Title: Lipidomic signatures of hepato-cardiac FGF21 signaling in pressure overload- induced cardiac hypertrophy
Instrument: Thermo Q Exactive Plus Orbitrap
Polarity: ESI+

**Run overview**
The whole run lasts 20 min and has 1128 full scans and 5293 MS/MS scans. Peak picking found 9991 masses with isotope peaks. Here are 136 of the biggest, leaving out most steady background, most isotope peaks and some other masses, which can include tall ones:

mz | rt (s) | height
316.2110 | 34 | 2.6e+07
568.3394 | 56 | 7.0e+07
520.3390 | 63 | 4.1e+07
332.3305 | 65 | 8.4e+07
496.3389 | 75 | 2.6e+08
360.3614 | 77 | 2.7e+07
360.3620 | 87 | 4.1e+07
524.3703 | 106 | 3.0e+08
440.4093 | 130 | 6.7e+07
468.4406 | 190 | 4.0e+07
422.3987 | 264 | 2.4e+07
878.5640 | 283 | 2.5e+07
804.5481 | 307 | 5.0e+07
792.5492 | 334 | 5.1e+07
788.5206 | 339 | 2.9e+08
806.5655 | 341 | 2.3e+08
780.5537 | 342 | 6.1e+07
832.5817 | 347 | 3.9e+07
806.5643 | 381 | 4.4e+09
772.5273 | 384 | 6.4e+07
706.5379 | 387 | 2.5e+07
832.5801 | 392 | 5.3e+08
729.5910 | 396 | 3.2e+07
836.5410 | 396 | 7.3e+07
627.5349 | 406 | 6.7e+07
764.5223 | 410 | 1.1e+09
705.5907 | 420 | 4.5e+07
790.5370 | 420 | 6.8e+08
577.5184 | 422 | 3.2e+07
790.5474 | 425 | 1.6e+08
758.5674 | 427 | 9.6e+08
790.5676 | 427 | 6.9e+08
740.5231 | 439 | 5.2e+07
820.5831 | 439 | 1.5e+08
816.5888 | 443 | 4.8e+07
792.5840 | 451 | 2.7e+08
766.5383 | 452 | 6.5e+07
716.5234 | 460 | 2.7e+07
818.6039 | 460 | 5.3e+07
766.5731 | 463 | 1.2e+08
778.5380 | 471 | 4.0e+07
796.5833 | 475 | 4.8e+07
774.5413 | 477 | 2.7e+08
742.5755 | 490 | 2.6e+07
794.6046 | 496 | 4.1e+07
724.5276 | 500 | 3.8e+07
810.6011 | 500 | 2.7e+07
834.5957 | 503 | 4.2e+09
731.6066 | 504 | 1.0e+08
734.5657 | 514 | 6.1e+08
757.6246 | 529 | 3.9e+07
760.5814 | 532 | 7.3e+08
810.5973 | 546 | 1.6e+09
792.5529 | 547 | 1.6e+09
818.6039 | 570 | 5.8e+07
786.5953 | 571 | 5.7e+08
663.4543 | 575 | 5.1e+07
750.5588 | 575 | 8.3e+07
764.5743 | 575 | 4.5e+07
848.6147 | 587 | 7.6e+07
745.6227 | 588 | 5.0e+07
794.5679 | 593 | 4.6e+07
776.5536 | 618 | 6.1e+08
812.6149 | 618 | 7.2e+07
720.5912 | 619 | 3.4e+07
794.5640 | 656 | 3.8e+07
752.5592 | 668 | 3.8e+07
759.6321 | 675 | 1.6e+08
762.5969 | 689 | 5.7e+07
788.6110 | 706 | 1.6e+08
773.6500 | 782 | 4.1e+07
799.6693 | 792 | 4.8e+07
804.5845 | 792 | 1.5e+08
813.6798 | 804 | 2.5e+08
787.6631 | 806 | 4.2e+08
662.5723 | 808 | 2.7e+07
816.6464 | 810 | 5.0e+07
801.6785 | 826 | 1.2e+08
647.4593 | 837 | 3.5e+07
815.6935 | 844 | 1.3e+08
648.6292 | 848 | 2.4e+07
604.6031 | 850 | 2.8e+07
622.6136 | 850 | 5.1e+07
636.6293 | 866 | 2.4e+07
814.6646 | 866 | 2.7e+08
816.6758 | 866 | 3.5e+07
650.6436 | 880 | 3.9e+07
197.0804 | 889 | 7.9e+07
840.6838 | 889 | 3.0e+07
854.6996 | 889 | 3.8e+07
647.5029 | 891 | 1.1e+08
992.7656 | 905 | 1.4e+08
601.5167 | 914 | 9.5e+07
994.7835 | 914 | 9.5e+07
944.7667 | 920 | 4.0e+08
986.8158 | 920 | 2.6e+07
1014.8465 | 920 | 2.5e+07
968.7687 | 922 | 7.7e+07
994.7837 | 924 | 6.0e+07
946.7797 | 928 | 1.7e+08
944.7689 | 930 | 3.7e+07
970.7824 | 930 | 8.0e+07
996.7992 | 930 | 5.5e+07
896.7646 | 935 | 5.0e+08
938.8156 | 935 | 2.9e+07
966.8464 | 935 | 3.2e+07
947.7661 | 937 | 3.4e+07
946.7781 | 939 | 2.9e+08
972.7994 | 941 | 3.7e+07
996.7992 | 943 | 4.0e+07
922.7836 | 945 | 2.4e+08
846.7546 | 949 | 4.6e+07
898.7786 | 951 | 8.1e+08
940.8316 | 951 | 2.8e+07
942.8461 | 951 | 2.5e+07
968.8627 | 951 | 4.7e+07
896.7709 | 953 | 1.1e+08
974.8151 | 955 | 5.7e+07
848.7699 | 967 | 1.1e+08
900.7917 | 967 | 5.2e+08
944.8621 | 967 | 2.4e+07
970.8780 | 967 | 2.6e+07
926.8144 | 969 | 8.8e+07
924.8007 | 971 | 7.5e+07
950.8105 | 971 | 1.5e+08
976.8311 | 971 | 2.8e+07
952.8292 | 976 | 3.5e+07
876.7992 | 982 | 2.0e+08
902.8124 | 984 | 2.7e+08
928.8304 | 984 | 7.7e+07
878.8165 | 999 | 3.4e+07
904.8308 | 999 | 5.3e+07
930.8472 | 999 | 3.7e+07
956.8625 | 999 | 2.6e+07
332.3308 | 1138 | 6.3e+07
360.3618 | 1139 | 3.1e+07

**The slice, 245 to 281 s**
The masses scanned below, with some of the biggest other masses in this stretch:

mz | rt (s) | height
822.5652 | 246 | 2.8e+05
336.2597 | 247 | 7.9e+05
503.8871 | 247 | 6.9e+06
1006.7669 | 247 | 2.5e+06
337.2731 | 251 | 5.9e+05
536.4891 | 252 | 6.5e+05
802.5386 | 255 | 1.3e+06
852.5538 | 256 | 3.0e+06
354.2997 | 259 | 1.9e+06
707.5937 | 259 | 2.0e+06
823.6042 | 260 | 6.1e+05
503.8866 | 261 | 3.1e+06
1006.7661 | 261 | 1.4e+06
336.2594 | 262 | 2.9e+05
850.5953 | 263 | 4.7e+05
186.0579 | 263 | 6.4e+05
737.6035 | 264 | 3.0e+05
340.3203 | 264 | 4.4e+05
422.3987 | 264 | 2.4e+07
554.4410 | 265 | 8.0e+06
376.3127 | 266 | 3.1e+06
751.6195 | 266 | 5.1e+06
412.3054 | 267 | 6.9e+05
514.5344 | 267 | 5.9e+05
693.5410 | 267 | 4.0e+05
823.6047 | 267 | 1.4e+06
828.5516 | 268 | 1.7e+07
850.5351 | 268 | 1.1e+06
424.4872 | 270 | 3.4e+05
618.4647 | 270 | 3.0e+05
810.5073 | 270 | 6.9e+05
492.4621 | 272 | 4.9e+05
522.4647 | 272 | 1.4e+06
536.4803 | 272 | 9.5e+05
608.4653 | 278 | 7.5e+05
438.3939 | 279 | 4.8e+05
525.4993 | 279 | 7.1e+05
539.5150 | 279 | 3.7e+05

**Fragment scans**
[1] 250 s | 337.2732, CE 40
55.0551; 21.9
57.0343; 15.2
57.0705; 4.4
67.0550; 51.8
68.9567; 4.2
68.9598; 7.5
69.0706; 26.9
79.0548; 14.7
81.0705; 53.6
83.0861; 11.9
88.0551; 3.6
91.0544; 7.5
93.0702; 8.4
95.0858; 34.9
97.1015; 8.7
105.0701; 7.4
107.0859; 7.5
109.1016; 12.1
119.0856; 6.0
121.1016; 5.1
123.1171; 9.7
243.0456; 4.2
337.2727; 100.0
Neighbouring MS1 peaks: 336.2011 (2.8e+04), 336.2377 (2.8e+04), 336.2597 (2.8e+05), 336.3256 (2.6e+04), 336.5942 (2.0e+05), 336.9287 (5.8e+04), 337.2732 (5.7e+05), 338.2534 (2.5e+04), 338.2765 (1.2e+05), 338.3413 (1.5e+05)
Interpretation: Likely the lipid MG 18:2 (C21H38O4, [M+H-H2O]+).
Peaks:
m/z 55.0551 C4H7+
m/z 57.0343 C3H5O+
m/z 57.0705 C4H9+
m/z 67.0550 C5H7+
m/z 69.0706 C5H9+
m/z 79.0548 C6H7+
m/z 81.0705 C6H9+
m/z 83.0861 C6H11+
m/z 91.0544 C7H7+
m/z 93.0702 C7H9+
m/z 95.0858 C7H11+
m/z 97.1015 C7H13+
m/z 105.0701 C8H9+
m/z 107.0859 C8H11+
m/z 109.1016 C8H13+
m/z 119.0856 C9H11+
m/z 121.1016 C9H13+
m/z 123.1171 C9H15+
m/z 337.2727 C21H37O3+ precursor

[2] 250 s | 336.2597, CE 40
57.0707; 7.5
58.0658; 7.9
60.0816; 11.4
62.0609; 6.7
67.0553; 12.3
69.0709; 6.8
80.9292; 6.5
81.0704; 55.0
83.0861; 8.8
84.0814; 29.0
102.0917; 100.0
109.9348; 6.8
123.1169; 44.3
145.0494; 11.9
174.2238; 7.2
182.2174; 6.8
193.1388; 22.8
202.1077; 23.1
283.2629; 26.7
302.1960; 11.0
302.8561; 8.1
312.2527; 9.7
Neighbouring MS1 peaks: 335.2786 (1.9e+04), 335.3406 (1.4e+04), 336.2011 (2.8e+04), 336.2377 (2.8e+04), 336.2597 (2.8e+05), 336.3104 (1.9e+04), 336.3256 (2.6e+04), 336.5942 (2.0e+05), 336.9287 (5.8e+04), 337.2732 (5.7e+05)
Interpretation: By mass alone: 123.1169 C9H15+, 84.0814 C5H10N+, 83.0861 C6H11+, 81.0704 C6H9+, 69.0709 C5H9+, 67.0553 C5H7+, 62.0609 C2H8NO+, 60.0816 C3H10N+, 58.0658 C3H8N+, 57.0707 C4H9+. Possible markers: 84.0814 (lysine or pipecolate immonium). No confident formula. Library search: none. The spectrum may be mixed.

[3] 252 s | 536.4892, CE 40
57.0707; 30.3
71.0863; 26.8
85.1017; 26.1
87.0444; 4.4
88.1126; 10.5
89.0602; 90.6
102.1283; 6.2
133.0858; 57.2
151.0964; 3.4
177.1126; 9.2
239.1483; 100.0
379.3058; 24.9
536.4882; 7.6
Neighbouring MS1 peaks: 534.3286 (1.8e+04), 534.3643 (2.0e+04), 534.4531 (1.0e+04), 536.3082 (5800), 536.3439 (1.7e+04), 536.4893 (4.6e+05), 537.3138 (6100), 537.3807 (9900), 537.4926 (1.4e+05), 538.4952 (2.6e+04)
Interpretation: Likely formula C30H62O6 ([M+NH4]+, ion C30H66NO6+).
Peaks:
m/z 57.0707 C4H9+
m/z 71.0863 C5H11+
m/z 85.1017 C6H13+
m/z 87.0444 C4H7O2+
m/z 239.1483 C10H23O6+
m/z 379.3058 C20H43O6+
m/z 536.4882 C30H66NO6+ precursor
Chance of each structure for C30H62O6 [M+NH4]+:
CCCCCCCCCCOCCOCCOCCOCCOCCOCCCCCCCCCC 0.25
CCCCCCCCCCCCCCCCCCCCOCCOCCOCCOCCOCCO (in silico) 0.10
something else 0.65

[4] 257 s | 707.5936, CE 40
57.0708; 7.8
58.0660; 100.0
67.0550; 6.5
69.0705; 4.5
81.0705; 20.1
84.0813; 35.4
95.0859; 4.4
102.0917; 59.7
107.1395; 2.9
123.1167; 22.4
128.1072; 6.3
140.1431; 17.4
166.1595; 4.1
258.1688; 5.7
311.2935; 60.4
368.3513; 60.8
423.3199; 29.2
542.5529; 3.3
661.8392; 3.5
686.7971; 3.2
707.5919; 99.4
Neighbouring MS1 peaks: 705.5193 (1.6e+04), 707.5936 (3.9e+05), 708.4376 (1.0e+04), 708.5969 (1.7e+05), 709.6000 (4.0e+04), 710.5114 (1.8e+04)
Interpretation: Best ion formula, uncertain: C42H79N2O6+.
Peaks:
m/z 57.0708 C4H9+
m/z 58.0660 C3H8N+
m/z 67.0550 C5H7+
m/z 69.0705 C5H9+
m/z 81.0705 C6H9+
m/z 84.0813 C5H10N+
m/z 95.0859 C7H11+
m/z 102.0917 C5H12NO+
m/z 123.1167 C9H15+
m/z 128.1072 C7H14NO+
m/z 140.1431 C9H18N+
m/z 166.1595 C11H20N+
m/z 311.2935 C20H39O2+
m/z 368.3513 C23H46NO2+
m/z 707.5919 C42H79N2O6+ precursor
Chance of each structure for C42H78N2O6 [M+H]+:
CCCCCCCCCCCCCCCCCC(=O)OCCN1C(C)(C)CC(OC(=O)CCC(=O)OC2CC(C)(C)NC(C)(C)C2)CC1(C)C (in silico) 0.12
something else 0.88

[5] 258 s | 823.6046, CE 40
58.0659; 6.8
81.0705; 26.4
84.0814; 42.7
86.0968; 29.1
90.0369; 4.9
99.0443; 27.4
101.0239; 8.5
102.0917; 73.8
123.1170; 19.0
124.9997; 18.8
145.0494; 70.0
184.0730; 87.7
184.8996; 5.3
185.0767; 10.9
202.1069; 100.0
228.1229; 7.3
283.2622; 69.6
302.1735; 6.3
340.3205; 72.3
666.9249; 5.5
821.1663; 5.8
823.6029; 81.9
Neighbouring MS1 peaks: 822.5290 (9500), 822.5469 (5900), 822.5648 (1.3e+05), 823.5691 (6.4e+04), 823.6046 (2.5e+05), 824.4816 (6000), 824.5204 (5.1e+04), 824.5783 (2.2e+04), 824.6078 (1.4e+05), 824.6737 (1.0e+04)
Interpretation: By mass alone: 123.1170 C9H15+, 101.0239 C4H5O3+, 86.0968 C5H12N+, 84.0814 C5H10N+, 81.0705 C6H9+, 58.0659 C3H8N+. Possible markers: 84.0814 (lysine or pipecolate immonium). No confident formula. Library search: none.

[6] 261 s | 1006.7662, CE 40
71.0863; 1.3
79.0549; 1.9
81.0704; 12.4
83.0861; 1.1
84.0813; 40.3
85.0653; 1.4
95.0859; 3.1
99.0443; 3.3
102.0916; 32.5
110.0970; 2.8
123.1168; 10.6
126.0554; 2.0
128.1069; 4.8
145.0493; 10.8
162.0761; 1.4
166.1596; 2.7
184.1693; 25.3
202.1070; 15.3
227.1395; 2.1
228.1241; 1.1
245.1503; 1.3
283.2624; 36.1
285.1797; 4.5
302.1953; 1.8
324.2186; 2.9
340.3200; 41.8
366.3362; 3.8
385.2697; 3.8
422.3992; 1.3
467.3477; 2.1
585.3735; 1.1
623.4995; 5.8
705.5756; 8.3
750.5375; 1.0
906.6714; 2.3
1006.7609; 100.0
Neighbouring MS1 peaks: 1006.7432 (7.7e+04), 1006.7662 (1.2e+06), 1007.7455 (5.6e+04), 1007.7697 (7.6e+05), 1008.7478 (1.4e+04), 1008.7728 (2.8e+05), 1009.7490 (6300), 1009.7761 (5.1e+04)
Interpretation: By mass alone: 166.1596 C11H20N+, 123.1168 C9H15+, 110.0970 C7H12N+, 95.0859 C7H11+, 84.0813 C5H10N+, 81.0704 C6H9+. Possible markers: 84.0813 (lysine or pipecolate immonium). No confident formula. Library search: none.

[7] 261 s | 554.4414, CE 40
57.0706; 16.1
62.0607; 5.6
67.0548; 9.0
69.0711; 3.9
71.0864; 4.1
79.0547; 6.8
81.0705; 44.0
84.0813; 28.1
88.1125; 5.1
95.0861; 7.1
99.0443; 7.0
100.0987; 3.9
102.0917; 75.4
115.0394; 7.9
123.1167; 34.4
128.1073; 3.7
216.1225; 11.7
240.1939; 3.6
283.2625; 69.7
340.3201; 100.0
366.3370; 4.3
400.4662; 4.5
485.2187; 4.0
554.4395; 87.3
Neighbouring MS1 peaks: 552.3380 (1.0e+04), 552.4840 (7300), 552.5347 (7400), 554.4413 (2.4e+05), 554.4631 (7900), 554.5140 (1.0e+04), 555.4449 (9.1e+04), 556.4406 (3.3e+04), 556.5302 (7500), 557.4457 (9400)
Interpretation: The ion is C32H60NO6+.
Peaks:
m/z 57.0706 C4H9+
m/z 62.0607 C2H8NO+
m/z 67.0548 C5H7+
m/z 71.0864 C5H11+
m/z 79.0547 C6H7+
m/z 81.0705 C6H9+
m/z 84.0813 C5H10N+
m/z 88.1125 C5H14N+
m/z 95.0861 C7H11+
m/z 99.0443 C5H7O2+
m/z 102.0917 C5H12NO+
m/z 115.0394 C5H7O3+
m/z 123.1167 C9H15+
m/z 216.1225 C10H18NO4+
m/z 283.2625 C18H35O2+
m/z 340.3201 C21H42NO2+
m/z 366.3370 C23H44NO2+
m/z 554.4395 C32H60NO6+ precursor

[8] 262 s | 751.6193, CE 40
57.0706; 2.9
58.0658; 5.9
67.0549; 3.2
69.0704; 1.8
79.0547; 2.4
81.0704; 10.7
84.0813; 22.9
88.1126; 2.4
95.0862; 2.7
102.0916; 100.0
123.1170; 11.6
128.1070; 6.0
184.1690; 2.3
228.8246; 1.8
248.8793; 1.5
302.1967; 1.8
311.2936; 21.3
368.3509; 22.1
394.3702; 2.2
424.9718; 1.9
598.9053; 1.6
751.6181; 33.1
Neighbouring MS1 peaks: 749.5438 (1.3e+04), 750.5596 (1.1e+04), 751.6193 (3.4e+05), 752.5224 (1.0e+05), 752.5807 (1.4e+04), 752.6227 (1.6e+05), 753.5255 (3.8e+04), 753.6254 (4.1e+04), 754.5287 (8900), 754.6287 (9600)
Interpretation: By mass alone: 123.1170 C9H15+, 84.0813 C5H10N+, 81.0704 C6H9+, 58.0658 C3H8N+. Possible markers: 84.0813 (lysine or pipecolate immonium). No confident formula. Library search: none.

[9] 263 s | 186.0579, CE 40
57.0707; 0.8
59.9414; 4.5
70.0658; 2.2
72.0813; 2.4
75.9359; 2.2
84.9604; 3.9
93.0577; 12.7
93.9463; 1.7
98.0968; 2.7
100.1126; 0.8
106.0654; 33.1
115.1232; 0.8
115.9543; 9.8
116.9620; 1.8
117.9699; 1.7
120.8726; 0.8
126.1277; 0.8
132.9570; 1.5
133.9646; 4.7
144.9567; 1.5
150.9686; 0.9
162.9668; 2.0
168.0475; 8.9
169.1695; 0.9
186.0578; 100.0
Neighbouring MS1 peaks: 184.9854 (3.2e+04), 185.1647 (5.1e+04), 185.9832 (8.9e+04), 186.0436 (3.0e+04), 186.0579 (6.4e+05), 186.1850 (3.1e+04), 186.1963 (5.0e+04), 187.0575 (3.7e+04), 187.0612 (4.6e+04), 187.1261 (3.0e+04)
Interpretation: Best ion formula, uncertain: C8H12NO2S+. The call may need more than this one scan.
Peaks:
m/z 70.0658 C4H8N+
m/z 72.0813 C4H10N+
m/z 93.0577 C6H7N+•
m/z 98.0968 C6H12N+ (C2O2S lost)
m/z 106.0654 C7H8N+ (CH4O2S lost)
m/z 168.0475 C8H10NOS+ (H2O lost)
m/z 186.0578 C8H12NO2S+ precursor

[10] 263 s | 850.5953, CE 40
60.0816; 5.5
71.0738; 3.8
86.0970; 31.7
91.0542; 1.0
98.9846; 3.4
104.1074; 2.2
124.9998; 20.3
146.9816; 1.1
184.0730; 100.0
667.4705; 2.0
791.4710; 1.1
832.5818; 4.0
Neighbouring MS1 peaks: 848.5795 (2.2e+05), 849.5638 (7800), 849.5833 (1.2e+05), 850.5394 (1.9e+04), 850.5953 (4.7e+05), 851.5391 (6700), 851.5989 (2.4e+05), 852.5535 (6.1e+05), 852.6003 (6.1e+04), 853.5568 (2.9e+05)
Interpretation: A weak lead: PC 40:6;O, C48H84NO9P, [M+H]+.
Peaks:
m/z 60.0816 C3H10N+
m/z 86.0970 C5H12N+
m/z 124.9998 C2H6O4P+
m/z 184.0730 C5H15NO4P+

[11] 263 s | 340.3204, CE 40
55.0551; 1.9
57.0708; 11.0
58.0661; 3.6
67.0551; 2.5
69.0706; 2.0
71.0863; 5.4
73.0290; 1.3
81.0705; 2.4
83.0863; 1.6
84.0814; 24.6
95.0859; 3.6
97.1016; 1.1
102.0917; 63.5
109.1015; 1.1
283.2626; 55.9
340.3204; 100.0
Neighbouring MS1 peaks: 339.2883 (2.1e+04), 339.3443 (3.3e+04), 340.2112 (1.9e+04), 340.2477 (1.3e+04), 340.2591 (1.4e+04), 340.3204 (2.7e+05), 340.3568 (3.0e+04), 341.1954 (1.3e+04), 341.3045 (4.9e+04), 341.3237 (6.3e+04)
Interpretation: Elutes with scan 7, which has this ion among its fragments, so it may be a piece formed before the scan. Going by this scan only: The ion is C21H42NO2+.
Peaks:
m/z 57.0708 C4H9+
m/z 58.0661 C3H8N+
m/z 71.0863 C5H11+
m/z 84.0814 C5H10N+
m/z 95.0859 C7H11+
m/z 102.0917 C5H12NO+
m/z 283.2626 C18H35O2+ (C3H7N lost)
m/z 340.3204 C21H42NO2+ precursor

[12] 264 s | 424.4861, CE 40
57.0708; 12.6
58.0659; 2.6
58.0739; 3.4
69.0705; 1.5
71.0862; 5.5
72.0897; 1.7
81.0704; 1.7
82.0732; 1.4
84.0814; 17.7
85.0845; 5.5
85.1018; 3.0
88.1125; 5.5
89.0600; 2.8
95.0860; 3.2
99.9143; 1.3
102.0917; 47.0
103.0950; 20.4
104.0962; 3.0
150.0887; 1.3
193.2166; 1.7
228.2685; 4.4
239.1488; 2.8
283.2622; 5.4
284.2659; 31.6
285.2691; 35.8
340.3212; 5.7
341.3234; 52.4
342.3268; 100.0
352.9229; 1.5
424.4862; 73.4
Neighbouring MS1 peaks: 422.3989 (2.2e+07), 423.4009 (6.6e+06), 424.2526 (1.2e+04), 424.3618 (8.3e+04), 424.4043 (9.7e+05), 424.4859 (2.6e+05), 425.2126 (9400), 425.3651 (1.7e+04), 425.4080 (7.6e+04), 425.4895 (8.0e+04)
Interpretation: The ion is C29H62N+. A better scan would help confirm this. Much of the strong signal is not assigned to this ion. The spectrum may be mixed.

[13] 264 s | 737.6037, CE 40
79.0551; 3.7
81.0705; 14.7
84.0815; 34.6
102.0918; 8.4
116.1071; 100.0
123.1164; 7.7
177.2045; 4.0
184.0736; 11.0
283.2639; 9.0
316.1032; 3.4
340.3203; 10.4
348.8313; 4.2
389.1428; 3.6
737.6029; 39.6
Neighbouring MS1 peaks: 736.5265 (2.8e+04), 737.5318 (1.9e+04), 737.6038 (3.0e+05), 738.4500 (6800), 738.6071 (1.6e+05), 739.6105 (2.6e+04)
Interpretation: By mass alone: 123.1164 C9H15+, 84.0815 C5H10N+, 81.0705 C6H9+. Possible markers: 84.0815 (lysine or pipecolate immonium). Tentative formulas, best first: C43H81N2O7+, score 0.33. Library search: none.

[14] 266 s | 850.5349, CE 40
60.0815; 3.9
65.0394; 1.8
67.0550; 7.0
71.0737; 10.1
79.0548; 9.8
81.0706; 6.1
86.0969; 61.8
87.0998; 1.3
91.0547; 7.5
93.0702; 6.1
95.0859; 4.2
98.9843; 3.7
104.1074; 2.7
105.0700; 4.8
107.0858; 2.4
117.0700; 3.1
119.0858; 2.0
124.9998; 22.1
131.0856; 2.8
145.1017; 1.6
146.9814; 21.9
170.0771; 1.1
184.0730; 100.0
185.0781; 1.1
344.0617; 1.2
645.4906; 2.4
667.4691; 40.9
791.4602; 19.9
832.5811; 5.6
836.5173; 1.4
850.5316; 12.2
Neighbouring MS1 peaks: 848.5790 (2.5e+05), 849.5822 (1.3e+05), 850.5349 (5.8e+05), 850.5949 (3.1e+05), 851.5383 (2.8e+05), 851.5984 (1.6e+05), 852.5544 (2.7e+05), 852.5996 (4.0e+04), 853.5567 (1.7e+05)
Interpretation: The ion is C48H78NNaO8P+.
Peaks:
m/z 67.0550 C5H7+
m/z 79.0548 C6H7+
m/z 81.0706 C6H9+
m/z 86.0969 C5H12N+
m/z 91.0547 C7H7+
m/z 93.0702 C7H9+
m/z 95.0859 C7H11+
m/z 105.0700 C8H9+
m/z 146.9814 C2H5NaO4P+
m/z 791.4602 C45H69NaO8P+ (C3H9N lost)
m/z 850.5316 C48H78NNaO8P+ precursor

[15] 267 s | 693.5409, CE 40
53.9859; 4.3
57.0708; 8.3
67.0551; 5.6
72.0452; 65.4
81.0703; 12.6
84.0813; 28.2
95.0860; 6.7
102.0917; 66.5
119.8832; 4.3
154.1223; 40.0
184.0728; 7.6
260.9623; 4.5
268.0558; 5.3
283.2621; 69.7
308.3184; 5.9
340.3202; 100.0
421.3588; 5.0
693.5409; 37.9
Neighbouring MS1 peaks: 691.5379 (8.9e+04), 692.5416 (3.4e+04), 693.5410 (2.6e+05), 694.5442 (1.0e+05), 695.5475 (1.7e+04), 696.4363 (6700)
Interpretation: By mass alone: 95.0860 C7H11+, 84.0813 C5H10N+, 81.0703 C6H9+, 72.0452 C3H6NO+, 67.0551 C5H7+, 57.0708 C4H9+. Possible markers: 84.0813 (lysine or pipecolate immonium). No confident formula. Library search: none.

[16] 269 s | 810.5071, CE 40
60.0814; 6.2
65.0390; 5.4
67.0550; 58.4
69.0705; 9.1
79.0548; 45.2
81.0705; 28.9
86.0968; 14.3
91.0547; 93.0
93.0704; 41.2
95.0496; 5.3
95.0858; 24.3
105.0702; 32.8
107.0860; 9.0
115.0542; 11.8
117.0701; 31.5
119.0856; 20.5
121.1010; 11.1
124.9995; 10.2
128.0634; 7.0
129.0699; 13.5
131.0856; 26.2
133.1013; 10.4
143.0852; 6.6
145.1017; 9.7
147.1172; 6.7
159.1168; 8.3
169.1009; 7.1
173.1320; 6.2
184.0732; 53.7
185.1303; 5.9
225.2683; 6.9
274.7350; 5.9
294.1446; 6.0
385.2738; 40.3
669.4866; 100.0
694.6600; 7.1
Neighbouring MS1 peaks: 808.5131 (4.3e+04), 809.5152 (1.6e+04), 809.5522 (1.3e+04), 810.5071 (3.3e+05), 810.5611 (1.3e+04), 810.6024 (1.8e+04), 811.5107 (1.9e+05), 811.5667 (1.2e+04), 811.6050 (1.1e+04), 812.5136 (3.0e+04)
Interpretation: The ion is C47H73NO8P+.
Peaks:
m/z 60.0814 C3H10N+
m/z 65.0390 C5H5+
m/z 67.0550 C5H7+
m/z 69.0705 C5H9+
m/z 79.0548 C6H7+
m/z 81.0705 C6H9+
m/z 86.0968 C5H12N+
m/z 91.0547 C7H7+
m/z 93.0704 C7H9+
m/z 95.0496 C6H7O+
m/z 95.0858 C7H11+
m/z 105.0702 C8H9+
m/z 107.0860 C8H11+
m/z 115.0542 C9H7+
m/z 117.0701 C9H9+
m/z 119.0856 C9H11+
m/z 121.1010 C9H13+
m/z 124.9995 C2H6O4P+
m/z 129.0699 C10H9+
m/z 131.0856 C10H11+
m/z 133.1013 C10H13+
m/z 143.0852 C11H11+
m/z 145.1017 C11H13+
m/z 147.1172 C11H15+
m/z 159.1168 C12H15+
m/z 169.1009 C13H13+
m/z 173.1320 C13H17+
m/z 184.0732 C5H15NO4P+

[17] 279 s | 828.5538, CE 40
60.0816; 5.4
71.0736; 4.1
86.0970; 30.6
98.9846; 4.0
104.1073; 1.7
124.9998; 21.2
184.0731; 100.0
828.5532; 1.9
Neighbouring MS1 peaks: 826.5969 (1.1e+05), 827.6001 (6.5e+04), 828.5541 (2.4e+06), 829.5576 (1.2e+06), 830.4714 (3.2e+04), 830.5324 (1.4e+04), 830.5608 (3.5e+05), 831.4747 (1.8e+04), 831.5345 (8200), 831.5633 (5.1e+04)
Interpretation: [M+H]+ of PC 40:9, C48H78NO8P (rule-based lipid annotation). Sum composition; the individual chains are not resolved.
Peaks:
m/z 60.0816 C3H10N+
m/z 86.0970 C5H12N+
m/z 124.9998 C2H6O4P+
m/z 184.0731 C5H15NO4P+
m/z 828.5532 C48H79NO8P+ precursor

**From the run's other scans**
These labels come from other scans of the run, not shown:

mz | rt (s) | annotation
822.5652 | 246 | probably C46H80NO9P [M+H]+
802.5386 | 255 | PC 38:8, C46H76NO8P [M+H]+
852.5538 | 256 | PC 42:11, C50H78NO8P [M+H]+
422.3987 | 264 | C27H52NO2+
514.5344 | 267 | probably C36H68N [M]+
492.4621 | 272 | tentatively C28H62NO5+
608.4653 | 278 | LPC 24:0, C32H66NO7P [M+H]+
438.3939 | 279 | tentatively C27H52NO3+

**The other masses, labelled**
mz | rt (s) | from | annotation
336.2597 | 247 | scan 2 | unknown
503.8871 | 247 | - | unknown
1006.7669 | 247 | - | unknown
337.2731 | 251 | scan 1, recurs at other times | likely MG 18:2, C21H38O4 [M+H-H2O]+ (perhaps background, or a peak's tail)
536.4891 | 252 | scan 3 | probably C30H62O6 [M+NH4]+
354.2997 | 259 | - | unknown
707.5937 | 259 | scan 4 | tentatively C42H79N2O6+
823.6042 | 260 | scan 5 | unknown
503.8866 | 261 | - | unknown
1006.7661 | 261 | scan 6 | unknown
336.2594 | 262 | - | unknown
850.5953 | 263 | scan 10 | tentatively PC 40:6;O, C48H84NO9P [M+H]+
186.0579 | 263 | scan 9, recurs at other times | tentatively C8H12NO2S+ (perhaps background, or a peak's tail)
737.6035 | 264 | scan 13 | unknown
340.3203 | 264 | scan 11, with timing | C21H42NO2+, probably an in-source fragment of the molecule that gives 554.4410 (C32H60NO6+)
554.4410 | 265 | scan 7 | C32H60NO6+
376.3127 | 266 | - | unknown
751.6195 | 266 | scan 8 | unknown
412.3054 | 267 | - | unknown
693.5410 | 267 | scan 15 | unknown
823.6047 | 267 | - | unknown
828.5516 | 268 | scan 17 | PC 40:9, C48H78NO8P [M+H]+
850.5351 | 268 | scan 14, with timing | probably [M+Na]+ of the molecule that gives 828.5516 (PC 40:9)
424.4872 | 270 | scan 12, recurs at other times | probably C29H62N+ (the spectrum may be mixed) (perhaps background, or a peak's tail)
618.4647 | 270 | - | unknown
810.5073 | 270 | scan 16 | C47H73NO8P+
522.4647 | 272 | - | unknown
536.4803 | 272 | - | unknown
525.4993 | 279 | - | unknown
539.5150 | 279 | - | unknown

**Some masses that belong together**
- At 268 s, 2 masses probably come from one molecule, PC 40:9 (C48H78NO8P): 828.5516 [M+H]+ and 850.5351 [M+Na]+.